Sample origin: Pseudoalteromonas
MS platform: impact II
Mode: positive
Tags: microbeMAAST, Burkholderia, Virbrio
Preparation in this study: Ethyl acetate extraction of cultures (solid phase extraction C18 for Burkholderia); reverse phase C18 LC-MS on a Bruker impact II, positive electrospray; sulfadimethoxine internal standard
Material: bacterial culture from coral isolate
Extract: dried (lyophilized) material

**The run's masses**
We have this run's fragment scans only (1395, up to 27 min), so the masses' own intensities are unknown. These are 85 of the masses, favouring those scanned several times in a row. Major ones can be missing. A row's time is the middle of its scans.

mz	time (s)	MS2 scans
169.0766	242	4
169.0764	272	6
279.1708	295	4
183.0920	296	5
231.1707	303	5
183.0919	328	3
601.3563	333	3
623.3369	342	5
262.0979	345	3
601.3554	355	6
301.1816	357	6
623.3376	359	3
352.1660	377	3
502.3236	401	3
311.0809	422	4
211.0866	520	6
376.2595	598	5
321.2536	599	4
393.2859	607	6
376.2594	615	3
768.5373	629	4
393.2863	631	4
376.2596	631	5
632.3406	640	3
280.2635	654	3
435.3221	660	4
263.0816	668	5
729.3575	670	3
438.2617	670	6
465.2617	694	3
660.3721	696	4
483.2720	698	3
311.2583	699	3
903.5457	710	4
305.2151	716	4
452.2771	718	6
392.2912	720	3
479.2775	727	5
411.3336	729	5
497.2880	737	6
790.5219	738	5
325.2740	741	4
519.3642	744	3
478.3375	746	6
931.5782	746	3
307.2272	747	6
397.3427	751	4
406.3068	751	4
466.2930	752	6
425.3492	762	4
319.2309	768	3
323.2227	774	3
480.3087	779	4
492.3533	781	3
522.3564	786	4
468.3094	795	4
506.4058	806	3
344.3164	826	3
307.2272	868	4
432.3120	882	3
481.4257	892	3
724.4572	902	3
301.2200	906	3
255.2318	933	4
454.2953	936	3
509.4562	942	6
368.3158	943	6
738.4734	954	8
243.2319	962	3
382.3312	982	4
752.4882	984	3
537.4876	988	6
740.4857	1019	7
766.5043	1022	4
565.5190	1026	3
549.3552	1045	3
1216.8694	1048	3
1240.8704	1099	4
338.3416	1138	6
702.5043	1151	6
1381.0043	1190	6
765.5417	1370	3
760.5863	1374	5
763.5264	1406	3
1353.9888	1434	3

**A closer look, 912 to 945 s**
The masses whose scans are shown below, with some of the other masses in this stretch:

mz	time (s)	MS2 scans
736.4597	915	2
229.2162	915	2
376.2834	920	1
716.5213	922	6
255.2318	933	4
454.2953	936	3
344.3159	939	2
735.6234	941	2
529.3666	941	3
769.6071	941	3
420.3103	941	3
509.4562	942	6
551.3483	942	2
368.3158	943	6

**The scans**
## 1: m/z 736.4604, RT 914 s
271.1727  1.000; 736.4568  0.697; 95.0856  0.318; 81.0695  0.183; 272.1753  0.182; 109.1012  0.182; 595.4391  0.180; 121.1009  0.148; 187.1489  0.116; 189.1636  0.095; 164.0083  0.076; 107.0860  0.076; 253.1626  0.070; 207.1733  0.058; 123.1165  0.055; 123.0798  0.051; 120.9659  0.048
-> Neutral losses: C2H8NO4P to 595.4391. By mass alone: 121.1009 C9H13+, 109.1012 C8H13+, 107.0860 C8H11+, 95.0856 C7H11+, 81.0695 C6H9+.

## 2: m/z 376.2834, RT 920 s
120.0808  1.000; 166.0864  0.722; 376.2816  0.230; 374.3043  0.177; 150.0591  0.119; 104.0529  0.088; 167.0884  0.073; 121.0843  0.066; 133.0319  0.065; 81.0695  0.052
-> Tentatively N-Tetradecanoylphenylalanine, CCCCCCCCCCCCCC(=O)NC(Cc1ccccc1)C(=O)O or a related isomer (C23H37NO3, [M+H]+). Class: Carboxylic acids and derivatives.

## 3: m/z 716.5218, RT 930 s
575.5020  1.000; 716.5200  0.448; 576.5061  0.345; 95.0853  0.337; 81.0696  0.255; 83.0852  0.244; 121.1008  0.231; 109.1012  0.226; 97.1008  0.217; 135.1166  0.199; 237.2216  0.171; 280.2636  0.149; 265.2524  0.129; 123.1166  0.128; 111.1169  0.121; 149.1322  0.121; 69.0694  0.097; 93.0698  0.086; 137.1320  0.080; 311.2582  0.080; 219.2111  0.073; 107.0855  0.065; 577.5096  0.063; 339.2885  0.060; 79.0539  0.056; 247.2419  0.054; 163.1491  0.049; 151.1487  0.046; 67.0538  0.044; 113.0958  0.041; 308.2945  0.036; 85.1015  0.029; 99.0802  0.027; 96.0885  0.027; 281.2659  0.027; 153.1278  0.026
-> [M+H]+ of PE 34:2, C39H74NO8P (rule-based lipid annotation). Only the total of carbons and double bonds is known.

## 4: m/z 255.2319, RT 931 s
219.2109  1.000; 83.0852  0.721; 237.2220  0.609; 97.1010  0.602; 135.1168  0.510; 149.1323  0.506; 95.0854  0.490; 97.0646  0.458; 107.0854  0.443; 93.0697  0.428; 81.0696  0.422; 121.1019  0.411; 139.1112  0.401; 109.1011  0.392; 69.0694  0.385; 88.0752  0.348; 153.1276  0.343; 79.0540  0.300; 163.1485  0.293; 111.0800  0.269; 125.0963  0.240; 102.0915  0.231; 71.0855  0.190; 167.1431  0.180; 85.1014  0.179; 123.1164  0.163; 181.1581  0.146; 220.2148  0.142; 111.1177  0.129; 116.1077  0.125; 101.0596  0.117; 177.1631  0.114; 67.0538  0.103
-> Composition C16H31O2+; not identified further.

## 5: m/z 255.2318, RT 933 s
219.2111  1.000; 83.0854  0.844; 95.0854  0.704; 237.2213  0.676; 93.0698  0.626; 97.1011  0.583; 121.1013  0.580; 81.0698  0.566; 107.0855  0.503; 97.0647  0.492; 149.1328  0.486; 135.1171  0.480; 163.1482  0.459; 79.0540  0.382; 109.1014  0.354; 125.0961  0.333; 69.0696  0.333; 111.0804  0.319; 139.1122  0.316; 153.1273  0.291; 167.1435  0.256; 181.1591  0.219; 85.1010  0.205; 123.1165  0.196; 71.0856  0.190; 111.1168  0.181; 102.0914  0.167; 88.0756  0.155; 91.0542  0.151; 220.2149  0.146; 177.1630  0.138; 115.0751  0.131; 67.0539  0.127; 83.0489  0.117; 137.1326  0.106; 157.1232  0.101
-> Composition C16H31O2+; not identified further.

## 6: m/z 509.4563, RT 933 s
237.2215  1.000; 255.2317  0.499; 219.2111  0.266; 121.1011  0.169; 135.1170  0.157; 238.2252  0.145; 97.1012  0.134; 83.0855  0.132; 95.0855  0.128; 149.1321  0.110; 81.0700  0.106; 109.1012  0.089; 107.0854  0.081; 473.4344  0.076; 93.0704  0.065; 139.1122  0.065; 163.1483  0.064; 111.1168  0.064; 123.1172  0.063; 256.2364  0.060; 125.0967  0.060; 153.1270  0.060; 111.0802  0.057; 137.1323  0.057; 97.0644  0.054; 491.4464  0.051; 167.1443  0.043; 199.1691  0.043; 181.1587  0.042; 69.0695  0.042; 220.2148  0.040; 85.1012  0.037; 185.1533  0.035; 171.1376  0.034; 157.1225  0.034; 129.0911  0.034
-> Composition C32H61O4+; not identified further.

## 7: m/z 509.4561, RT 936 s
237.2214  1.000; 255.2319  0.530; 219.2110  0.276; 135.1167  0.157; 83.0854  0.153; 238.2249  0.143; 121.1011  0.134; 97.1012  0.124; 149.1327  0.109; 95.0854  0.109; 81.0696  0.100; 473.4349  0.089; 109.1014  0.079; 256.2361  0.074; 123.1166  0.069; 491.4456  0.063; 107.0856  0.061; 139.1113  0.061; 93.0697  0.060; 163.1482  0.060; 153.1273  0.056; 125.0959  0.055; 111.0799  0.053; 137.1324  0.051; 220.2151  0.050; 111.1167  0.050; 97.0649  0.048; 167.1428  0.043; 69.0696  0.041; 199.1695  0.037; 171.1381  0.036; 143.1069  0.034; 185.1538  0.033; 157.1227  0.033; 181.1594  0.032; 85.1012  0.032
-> Composition C32H61O4+; not identified further.

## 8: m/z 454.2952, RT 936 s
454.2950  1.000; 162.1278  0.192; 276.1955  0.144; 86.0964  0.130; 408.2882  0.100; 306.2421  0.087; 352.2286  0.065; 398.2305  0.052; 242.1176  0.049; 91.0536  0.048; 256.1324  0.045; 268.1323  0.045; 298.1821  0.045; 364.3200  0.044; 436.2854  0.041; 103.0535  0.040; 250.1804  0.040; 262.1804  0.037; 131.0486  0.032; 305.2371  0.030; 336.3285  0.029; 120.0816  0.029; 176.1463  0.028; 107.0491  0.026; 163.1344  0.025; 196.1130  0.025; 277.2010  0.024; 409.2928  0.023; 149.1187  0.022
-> Composition C28H40NO4+; not identified further.

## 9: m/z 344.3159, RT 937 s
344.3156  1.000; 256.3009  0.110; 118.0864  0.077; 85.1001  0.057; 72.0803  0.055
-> Ion C20H42NO3+, likely [M+H]+ of C20H41NO3; structure open.

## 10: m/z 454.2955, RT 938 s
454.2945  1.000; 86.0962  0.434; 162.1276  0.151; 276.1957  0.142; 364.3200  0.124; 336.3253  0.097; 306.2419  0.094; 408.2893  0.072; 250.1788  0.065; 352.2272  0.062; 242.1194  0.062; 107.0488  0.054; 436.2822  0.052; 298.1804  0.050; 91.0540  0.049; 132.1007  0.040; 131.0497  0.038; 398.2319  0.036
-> Composition C28H40NO4+; not identified further.

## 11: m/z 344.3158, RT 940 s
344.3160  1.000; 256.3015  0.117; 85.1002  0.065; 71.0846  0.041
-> Composition C20H42NO3+; not identified further.

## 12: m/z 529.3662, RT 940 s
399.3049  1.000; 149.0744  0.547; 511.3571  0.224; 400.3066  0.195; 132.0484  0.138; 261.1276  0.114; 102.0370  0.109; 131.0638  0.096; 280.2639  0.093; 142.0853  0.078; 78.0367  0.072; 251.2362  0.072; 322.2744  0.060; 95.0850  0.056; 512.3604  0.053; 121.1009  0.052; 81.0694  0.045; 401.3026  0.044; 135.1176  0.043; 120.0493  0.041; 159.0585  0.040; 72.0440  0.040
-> Ion C28H53N2O5S+, likely [M+H]+ of C28H52N2O5S; structure open. Class: Fatty Acyls.
Structure candidates for C28H52N2O5S [M+H]+, most likely first:
- CCCCCCC=CCCCCCCCCC(=O)SCCNC(=O)CCNC(=O)C(O)C(C)(C)CO (in silico): 12%
- something else: 88%

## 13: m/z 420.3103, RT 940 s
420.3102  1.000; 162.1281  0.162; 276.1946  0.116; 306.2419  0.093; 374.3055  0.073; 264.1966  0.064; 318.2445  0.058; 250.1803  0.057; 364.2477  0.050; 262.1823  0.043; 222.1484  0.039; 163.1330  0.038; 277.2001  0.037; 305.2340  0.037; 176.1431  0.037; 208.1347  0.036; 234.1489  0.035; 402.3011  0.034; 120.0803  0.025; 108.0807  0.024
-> Composition C25H42NO4+; not identified further.

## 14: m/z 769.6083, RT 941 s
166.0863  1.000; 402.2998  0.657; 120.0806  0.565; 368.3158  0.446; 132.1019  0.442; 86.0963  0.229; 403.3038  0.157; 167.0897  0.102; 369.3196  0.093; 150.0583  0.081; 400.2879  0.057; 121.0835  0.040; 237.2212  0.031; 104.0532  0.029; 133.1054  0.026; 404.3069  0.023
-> By mass alone: 120.0806 C8H10N+, 86.0963 C5H12N+.

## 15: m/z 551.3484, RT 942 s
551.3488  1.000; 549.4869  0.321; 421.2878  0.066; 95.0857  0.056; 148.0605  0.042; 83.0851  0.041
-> Appears at about the same time as scan 12, and together they fit one molecule, C28H52N2O5S, as [M+H]+ there and [M+Na]+ here. The ion is then C28H52N2NaO5S+.

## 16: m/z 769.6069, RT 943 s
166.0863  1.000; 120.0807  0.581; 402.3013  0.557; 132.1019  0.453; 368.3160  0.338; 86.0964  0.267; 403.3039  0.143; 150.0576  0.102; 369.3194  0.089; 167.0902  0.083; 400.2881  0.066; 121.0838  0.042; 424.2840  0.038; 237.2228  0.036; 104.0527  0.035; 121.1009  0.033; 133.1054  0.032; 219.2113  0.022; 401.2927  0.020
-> By mass alone: 120.0807 C8H10N+, 86.0964 C5H12N+.

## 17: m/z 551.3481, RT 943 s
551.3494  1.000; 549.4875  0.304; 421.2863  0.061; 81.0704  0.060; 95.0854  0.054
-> Elutes with scan 12, and the two masses fit one molecule, C28H52N2O5S, as [M+H]+ there and [M+Na]+ here. The ion is then C28H52N2NaO5S+.

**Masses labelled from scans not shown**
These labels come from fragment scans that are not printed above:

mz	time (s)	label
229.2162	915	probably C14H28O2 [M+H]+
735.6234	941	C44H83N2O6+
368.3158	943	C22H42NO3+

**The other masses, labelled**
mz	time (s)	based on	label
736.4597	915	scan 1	not assigned
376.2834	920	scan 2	tentatively N-Tetradecanoylphenylalanine or an isomer, C23H37NO3 [M+H]+
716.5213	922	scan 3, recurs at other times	PE 34:2, C39H74NO8P [M+H]+ (perhaps background, or a peak's tail)
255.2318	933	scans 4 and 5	C16H31O2+
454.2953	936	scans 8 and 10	C28H40NO4+
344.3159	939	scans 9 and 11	probably C20H41NO3 [M+H]+
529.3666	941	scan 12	probably C28H52N2O5S [M+H]+
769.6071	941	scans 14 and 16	not assigned
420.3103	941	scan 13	C25H42NO4+
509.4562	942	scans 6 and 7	C32H61O4+
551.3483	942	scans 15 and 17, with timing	probably [M+Na]+ of the molecule that gives 529.3666 (C28H52N2O5S)

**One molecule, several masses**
- At 941 s, 2 masses probably come from one molecule, C28H52N2O5S: 529.3666 [M+H]+ and 551.3483 [M+Na]+.